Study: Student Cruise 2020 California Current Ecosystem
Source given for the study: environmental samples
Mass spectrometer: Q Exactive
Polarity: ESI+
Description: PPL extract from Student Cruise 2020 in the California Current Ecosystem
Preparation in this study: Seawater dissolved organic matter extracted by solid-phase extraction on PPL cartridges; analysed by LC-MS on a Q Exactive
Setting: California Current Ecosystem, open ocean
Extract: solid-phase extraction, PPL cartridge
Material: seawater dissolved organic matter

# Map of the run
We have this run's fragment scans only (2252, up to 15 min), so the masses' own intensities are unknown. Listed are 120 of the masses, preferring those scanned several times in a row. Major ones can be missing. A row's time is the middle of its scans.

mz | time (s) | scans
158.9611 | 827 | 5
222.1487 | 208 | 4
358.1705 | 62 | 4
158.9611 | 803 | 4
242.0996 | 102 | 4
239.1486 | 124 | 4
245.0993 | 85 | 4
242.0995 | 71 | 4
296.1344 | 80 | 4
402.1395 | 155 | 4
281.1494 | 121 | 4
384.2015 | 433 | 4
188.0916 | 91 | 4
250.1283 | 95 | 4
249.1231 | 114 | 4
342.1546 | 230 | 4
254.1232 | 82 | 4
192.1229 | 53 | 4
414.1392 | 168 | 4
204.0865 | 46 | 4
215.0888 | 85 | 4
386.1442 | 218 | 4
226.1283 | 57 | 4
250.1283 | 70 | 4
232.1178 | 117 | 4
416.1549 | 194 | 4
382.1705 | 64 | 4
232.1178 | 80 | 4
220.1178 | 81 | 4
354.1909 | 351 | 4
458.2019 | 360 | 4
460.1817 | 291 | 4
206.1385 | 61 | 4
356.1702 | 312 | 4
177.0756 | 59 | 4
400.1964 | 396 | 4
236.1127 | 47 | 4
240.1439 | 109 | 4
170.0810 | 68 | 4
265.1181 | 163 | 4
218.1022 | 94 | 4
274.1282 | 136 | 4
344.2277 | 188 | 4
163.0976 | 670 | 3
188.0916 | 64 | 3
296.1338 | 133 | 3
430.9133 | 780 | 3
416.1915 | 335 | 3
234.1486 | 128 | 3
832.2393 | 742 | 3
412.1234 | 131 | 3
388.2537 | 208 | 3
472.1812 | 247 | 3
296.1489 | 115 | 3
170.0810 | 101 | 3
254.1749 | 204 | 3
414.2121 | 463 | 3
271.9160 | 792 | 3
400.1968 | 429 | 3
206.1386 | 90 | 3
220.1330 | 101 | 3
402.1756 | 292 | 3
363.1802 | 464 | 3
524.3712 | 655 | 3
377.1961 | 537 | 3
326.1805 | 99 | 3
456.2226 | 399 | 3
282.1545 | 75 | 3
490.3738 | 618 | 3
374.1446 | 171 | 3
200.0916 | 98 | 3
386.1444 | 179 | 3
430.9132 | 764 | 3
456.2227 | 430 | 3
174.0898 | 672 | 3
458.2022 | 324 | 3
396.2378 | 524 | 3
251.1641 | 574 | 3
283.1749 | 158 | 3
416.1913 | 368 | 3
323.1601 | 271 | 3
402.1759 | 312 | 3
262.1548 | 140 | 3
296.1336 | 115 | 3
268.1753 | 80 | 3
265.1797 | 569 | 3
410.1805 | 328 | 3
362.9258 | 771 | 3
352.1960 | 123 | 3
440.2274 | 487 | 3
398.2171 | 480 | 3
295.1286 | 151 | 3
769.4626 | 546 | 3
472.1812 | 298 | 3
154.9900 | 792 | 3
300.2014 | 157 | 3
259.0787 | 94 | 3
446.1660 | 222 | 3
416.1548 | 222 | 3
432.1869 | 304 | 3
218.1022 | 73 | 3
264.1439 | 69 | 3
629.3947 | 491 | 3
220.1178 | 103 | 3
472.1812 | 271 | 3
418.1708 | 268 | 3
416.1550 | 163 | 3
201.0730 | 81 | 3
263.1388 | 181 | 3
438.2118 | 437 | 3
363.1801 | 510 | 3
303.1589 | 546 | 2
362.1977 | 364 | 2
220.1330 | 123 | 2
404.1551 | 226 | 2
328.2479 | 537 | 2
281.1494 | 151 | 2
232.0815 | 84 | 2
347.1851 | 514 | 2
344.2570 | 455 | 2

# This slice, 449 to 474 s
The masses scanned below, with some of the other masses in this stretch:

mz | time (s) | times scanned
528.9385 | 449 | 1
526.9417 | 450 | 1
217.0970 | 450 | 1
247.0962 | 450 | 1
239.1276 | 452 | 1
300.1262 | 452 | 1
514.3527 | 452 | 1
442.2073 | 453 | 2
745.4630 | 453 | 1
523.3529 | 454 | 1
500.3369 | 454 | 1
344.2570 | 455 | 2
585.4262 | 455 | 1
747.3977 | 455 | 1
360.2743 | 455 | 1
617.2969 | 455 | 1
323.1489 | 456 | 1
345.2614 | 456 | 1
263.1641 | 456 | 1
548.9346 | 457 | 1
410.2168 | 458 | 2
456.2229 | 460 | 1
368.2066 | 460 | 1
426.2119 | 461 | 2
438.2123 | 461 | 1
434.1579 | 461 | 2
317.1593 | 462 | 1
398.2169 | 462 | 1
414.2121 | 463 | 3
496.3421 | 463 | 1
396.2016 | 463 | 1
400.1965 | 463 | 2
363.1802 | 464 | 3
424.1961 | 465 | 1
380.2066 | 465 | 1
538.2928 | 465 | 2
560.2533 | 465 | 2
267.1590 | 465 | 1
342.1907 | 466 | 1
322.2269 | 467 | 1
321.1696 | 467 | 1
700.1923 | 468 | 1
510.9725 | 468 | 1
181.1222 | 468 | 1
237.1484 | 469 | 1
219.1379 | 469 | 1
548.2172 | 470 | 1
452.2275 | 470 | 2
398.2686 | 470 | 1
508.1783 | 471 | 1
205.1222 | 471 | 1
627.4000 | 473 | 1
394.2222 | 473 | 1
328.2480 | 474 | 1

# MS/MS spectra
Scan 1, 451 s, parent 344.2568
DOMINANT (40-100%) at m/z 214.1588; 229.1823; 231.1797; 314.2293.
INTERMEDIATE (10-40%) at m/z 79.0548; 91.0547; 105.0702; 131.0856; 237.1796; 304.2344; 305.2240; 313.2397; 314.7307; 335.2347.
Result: Ion formula probably C22H34NO2+. A better scan would help confirm this. (p = 0.62).
Peaks: 79.0548: C6H7+; 91.0547: C7H7+; 105.0702: C8H9+; 131.0856: C10H11+; 214.1588: C15H20N+; 229.1823: C16H23N+•

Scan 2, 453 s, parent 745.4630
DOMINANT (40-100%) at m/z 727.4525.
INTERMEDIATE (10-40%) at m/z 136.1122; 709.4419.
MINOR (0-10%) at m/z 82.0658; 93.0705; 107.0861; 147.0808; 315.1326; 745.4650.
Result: Small ions: 136.1122 C9H14N+, 107.0861 C8H11+, 82.0658 C5H8N+. No confident formula. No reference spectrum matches.

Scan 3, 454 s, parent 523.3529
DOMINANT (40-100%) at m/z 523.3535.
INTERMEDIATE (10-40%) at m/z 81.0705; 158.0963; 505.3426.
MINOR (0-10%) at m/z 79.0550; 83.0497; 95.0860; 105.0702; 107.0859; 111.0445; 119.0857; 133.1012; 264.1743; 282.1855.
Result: Composition C32H47N2O4+; not identified further. (p = 0.93).
Peaks: 79.0550: C6H7+; 81.0705: C6H9+; 83.0497: C5H7O+; 95.0860: C7H11+; 105.0702: C8H9+; 107.0859: C8H11+; 111.0445: C6H7O2+; 119.0857: C9H11+; 133.1012: C10H13+; 158.0963: C11H12N+; 282.1855: C19H24NO+; 505.3426: C32H45N2O3+; 523.3535: precursor

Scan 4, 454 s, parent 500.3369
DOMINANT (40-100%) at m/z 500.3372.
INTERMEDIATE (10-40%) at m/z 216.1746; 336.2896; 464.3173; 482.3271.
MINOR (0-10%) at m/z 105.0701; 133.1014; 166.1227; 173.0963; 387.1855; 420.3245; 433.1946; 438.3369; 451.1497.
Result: Composition C30H46NO5+; not identified further. (p = 1.00).
Peaks: 105.0701: C8H9+; 133.1014: C10H13+; 166.1227: C10H16NO+; 173.0963: C12H13O+; 216.1746: C15H22N+; 336.2896: C21H38NO2+; 420.3245: C26H44O4+•; 438.3369: C29H44NO2+; 464.3173: C30H42NO3+; 482.3271: C30H44NO4+; 500.3372: precursor

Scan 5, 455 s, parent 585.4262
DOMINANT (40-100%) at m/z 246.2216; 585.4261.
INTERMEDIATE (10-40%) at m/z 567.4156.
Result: Composition C35H57N2O5+; not identified further. (p = 0.99).
Peaks: 246.2216: C17H28N+; 567.4156: C35H55N2O4+; 585.4261: precursor

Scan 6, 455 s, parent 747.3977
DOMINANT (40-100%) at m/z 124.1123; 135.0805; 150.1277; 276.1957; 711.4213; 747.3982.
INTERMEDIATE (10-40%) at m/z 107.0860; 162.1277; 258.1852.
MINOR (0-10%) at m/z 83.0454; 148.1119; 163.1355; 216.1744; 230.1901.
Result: Small ions: 162.1277 C11H16N+, 150.1277 C10H16N+, 135.0805 C9H11O+, 124.1123 C8H14N+, 107.0860 C8H11+. No confident formula. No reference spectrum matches.

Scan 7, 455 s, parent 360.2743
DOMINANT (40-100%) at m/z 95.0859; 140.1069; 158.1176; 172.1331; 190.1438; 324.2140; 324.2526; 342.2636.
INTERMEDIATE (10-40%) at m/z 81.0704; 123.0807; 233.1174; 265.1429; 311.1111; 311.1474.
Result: C19H38NO5+; most likely C19H37NO5 as [M+H]+. No structure assigned.

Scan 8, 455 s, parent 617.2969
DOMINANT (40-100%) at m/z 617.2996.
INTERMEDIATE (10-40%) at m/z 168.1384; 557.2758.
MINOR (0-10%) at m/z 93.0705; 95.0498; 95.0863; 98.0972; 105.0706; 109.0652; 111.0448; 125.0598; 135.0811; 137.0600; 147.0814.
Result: Ion formula probably C34H41N4O7+. (p = 0.54).
Peaks: 93.0705: C7H9+; 95.0498: C6H7O+; 95.0863: C7H11+; 98.0972: C6H12N+; 105.0706: C8H9+; 109.0652: C7H9O+; 111.0448: C6H7O2+; 125.0598: C7H9O2+; 135.0811: C9H11O+; 137.0600: C8H9O2+; 147.0814: C10H11O+; 168.1384: C10H18NO+; 557.2758: C32H37N4O5+; 617.2996: precursor

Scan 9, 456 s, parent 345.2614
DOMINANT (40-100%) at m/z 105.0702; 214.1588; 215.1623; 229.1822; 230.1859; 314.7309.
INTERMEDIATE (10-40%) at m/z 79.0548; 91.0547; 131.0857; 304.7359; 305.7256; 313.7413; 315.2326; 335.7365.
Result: Ion formula probably C22H34NO2+. The selected precursor is its M+1 isotope peak.

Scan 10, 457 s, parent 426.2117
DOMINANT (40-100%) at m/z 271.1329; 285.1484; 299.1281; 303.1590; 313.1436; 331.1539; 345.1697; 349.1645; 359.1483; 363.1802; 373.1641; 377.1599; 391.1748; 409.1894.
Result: C21H32NO8+; most likely C21H28O8 as [M+NH4]+. No structure assigned. (p = 0.96).
Peaks: 285.1484: C18H21O3+; 299.1281: C18H19O4+; 303.1590: C18H23O4+; 313.1436: C19H21O4+; 331.1539: C19H23O5+; 345.1697: C20H25O5+; 349.1645: C19H25O6+; 363.1802: C20H27O6+; 377.1599: C20H25O7+

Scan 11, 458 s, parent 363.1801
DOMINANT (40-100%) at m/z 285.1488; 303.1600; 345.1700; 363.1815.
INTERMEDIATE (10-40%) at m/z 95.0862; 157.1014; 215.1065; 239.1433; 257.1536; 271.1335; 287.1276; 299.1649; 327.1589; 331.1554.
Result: Composition C20H27O6+; not identified further. (p = 1.00).
Peaks: 95.0862: C7H11+; 157.1014: C12H13+; 215.1065: C14H15O2+; 239.1433: C17H19O+; 257.1536: C17H21O2+; 271.1335: C17H19O3+; 285.1488: C18H21O3+; 299.1649: C19H23O3+; 303.1600: C18H23O4+; 331.1554: C19H23O5+; 345.1700: C20H25O5+; 363.1815: precursor

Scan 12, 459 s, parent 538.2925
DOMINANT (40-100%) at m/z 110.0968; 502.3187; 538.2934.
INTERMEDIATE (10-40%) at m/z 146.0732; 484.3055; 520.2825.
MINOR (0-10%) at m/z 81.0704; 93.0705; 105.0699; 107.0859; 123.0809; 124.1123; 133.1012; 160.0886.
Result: Ion formula probably C30H45KNO5+. Another ion of the same compound would help confirm this. (p = 0.85).
Peaks: 81.0704: C6H9+; 93.0705: C7H9+; 105.0699: C8H9+; 107.0859: C8H11+; 110.0968: C7H12N+; 123.0809: C8H11O+; 124.1123: C8H14N+; 133.1012: C10H13+; 146.0732: C10H10O+•; 520.2825: C30H43KNO4+; 538.2934: precursor

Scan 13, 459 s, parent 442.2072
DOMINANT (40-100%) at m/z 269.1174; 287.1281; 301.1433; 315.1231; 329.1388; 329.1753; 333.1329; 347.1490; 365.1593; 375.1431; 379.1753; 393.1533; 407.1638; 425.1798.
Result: Composition C21H32NO9+; not identified further. (p = 1.00).
Peaks: 301.1433: C18H21O4+; 315.1231: C18H19O5+; 329.1388: C19H21O5+; 329.1753: C20H25O4+; 347.1490: C19H23O6+; 379.1753: C20H27O7+

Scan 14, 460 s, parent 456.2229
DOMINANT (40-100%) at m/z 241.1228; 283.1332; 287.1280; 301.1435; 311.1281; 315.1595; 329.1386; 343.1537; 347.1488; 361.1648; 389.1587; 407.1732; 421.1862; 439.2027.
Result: Composition C22H34NO9+; not identified further.

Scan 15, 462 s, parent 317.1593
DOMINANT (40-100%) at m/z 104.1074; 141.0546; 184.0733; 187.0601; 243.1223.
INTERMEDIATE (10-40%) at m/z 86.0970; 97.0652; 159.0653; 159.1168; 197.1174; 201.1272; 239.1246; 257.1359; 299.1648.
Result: Small ions: 141.0546 C7H9O3+, 104.1074 C5H14NO+, 97.0652 C6H9O+, 86.0970 C5H12N+. No confident formula. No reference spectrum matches.

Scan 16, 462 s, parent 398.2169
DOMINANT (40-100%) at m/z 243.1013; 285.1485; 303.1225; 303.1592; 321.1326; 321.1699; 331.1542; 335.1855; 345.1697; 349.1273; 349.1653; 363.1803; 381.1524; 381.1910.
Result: C20H32NO7+; most likely C20H28O7 as [M+NH4]+. No structure assigned. (p = 0.95).
Peaks: 285.1485: C18H21O3+; 303.1592: C18H23O4+; 321.1699: C18H25O5+; 331.1542: C19H23O5+; 335.1855: C19H27O5+; 345.1697: C20H25O5+; 349.1653: C19H25O6+; 363.1803: C20H27O6+; 381.1910: C20H29O7+

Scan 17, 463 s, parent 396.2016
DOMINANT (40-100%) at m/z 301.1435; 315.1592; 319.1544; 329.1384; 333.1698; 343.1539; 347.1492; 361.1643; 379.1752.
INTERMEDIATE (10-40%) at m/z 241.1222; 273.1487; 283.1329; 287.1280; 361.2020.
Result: C20H30NO7+; most likely C20H26O7 as [M+NH4]+. No structure assigned. (p = 0.98).
Peaks: 273.1487: C17H21O3+; 283.1329: C18H19O3+; 287.1280: C17H19O4+; 301.1435: C18H21O4+; 315.1592: C19H23O4+; 319.1544: C18H23O5+; 329.1384: C19H21O5+; 333.1698: C19H25O5+; 343.1539: C20H23O5+; 347.1492: C19H23O6+; 379.1752: C20H27O7+

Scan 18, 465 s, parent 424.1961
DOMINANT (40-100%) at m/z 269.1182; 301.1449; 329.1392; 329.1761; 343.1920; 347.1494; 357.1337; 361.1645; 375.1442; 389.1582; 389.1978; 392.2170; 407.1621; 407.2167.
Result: C21H30NO8+; most likely C21H26O8 as [M+NH4]+. No structure assigned. (p = 0.94).
Peaks: 301.1449: C18H21O4+; 329.1392: C19H21O5+; 329.1761: C20H25O4+; 347.1494: C19H23O6+; 357.1337: C20H21O6+; 361.1645: C20H25O6+; 375.1442: C20H23O7+

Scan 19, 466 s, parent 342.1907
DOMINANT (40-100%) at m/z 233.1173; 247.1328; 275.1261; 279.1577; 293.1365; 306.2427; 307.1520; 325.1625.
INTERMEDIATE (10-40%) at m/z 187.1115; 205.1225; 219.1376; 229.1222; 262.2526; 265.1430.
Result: Ion formula probably C17H28NO6+. Another ion of the same compound would help confirm this.

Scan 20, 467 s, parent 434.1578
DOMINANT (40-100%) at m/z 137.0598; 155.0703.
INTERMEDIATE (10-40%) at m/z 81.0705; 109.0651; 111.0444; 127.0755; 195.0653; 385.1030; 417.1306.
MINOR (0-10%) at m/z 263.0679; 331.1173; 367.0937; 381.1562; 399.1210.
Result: C19H29ClNO8+; most likely C19H25ClO8 as [M+NH4]+. No structure assigned. (p = 0.90).
Peaks: 81.0705: C6H9+; 109.0651: C7H9O+; 111.0444: C6H7O2+; 127.0755: C7H11O2+; 137.0598: C8H9O2+; 155.0703: C8H11O3+; 195.0653: C10H11O4+; 263.0679: C11H16ClO5+; 331.1173: C12H24ClO8+; 399.1210: C19H24ClO7+

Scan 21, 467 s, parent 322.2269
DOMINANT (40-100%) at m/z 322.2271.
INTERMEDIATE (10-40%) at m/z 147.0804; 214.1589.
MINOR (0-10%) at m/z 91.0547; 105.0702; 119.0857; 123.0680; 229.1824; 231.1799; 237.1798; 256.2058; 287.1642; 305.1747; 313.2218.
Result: Small ions: 119.0857 C9H11+, 105.0702 C8H9+, 91.0547 C7H7+. No confident formula. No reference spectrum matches.

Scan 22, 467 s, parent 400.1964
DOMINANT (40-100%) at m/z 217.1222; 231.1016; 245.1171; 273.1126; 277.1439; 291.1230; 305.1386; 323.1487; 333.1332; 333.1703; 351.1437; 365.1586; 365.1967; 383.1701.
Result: C19H30NO8+; most likely C19H26O8 as [M+NH4]+. No structure assigned. (p = 0.97).
Peaks: 217.1222: C14H17O2+; 273.1126: C16H17O4+; 277.1439: C16H21O4+; 291.1230: C16H19O5+; 305.1386: C17H21O5+; 333.1332: C18H21O6+; 383.1701: C19H27O8+

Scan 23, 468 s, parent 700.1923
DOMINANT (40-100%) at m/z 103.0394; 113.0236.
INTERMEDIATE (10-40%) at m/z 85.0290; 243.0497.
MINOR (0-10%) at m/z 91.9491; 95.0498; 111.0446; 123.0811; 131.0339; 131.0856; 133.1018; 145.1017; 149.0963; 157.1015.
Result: C26H38NO21+; most likely C26H34O21 as [M+NH4]+. No structure assigned. (p = 0.81).
Peaks: 85.0290: C4H5O2+; 95.0498: C6H7O+; 103.0394: C4H7O3+; 111.0446: C6H7O2+; 113.0236: C5H5O3+; 123.0811: C8H11O+; 131.0339: C5H7O4+; 131.0856: C10H11+; 133.1018: C10H13+; 145.1017: C11H13+; 149.0963: C10H13O+; 157.1015: C12H13+; 243.0497: C10H11O7+

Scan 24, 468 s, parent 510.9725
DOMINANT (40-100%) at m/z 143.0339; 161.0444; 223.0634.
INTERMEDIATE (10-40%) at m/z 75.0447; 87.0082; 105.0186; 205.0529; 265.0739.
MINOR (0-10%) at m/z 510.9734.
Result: Small ions: 105.0186 C3H5O4+, 87.0082 C3H3O3+, 75.0447 C3H7O2+. No confident formula. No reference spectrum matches.

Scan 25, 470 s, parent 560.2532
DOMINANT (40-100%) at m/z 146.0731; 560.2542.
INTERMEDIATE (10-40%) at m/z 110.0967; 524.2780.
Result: Mass differences fit HCl to 524.2780. Small ions: 110.0967 C7H12N+. No confident formula. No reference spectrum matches.

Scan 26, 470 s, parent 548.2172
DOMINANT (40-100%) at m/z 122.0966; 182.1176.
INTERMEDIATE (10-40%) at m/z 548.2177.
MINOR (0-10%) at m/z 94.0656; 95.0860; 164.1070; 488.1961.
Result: Small ions: 164.1070 C10H14NO+, 122.0966 C8H12N+, 95.0860 C7H11+, 94.0656 C6H8N+. Formula candidates: C24H40NO9P2+, score 0.50; C20H38NO16+, score 0.25; C33H30N3O5+, score 0.21. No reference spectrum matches.

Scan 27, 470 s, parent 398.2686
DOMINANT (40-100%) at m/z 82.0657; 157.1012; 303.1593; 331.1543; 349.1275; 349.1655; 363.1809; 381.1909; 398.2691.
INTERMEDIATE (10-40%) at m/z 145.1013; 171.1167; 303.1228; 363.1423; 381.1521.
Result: Ion formula probably C25H36NO3+. A better scan would help confirm this. (p = 0.74).
Peaks: 82.0657: C5H8N+; 145.1013: C11H13+; 157.1012: C12H13+; 171.1167: C13H15+; 398.2691: precursor

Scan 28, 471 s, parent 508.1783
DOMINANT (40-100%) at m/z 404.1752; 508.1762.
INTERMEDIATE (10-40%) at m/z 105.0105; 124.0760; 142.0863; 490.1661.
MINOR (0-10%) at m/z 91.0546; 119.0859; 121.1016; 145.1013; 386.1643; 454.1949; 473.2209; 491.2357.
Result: Small ions: 145.1013 C11H13+, 142.0863 C7H12NO2+, 124.0760 C7H10NO+, 121.1016 C9H13+, 119.0859 C9H11+, 91.0546 C7H7+. No confident formula. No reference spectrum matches.

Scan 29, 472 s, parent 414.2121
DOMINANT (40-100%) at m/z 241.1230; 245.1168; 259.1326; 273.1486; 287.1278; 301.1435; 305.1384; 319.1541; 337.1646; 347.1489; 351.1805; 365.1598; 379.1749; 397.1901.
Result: C20H32NO8+; most likely C20H28O8 as [M+NH4]+. No structure assigned. (p = 0.97).
Peaks: 273.1486: C17H21O3+; 287.1278: C17H19O4+; 301.1435: C18H21O4+; 305.1384: C17H21O5+; 319.1541: C18H23O5+; 337.1646: C18H25O6+; 347.1489: C19H23O6+; 351.1805: C19H27O6+; 365.1598: C19H25O7+

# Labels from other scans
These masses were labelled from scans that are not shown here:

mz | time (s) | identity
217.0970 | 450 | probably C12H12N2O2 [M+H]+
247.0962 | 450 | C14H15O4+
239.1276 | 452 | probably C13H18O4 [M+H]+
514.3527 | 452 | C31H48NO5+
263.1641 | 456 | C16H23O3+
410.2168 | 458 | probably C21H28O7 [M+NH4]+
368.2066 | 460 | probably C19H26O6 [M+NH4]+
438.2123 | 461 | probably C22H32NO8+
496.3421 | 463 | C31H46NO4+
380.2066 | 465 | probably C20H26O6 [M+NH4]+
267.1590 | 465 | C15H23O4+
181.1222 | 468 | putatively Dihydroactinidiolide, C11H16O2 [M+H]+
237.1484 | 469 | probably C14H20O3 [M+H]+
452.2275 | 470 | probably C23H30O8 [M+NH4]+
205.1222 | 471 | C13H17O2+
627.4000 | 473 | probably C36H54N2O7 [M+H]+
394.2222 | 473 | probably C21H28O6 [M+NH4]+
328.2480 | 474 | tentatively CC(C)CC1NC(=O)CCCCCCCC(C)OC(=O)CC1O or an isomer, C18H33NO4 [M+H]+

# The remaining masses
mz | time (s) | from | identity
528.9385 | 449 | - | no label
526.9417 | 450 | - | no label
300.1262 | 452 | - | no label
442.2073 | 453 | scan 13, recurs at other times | C21H32NO9+ (perhaps background, or a peak's tail)
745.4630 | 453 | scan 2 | no label
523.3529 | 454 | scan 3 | C32H47N2O4+
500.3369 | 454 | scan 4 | C30H46NO5+
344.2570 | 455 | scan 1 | tentatively C22H34NO2+
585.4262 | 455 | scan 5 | C35H57N2O5+
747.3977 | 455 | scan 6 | no label
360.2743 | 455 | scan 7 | probably C19H37NO5 [M+H]+
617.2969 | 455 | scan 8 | tentatively C34H41N4O7+
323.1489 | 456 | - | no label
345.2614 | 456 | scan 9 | perhaps an isotope peak of C22H34NO2+
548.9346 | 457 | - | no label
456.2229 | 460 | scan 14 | probably C22H34NO9+
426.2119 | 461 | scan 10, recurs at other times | probably C21H28O8 [M+NH4]+ (perhaps background, or a peak's tail)
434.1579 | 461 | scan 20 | probably C19H25ClO8 [M+NH4]+
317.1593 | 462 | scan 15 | no label
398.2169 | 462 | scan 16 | probably C20H28O7 [M+NH4]+
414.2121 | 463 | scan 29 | probably C20H28O8 [M+NH4]+
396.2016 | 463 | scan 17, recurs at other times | probably C20H26O7 [M+NH4]+ (perhaps background, or a peak's tail)
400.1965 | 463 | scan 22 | probably C19H26O8 [M+NH4]+
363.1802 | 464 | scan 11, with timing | probably [M+H-H2O]+ of the molecule that gives 398.2169 (C20H28O7)
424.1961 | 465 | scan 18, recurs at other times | probably C21H26O8 [M+NH4]+ (perhaps background, or a peak's tail)
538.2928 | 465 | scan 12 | tentatively C30H45KNO5+
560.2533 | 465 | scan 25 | no label
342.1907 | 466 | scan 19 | tentatively C17H28NO6+
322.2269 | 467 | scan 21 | no label
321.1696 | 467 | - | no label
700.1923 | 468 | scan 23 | probably C26H34O21 [M+NH4]+
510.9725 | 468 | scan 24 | no label
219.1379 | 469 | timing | probably [M+H-H2O]+ of the molecule that gives 237.1484 (C14H20O3)
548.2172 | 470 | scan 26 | no label
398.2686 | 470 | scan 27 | tentatively C25H36NO3+
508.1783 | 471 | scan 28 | no label

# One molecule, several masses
- At 462 s, 2 masses probably come from one molecule, C20H28O7: 398.2169 [M+NH4]+ and 363.1802 [M+H-H2O]+.
- At 469 s, 2 masses probably come from one molecule, C14H20O3: 237.1484 [M+H]+ and 219.1379 [M+H-H2O]+.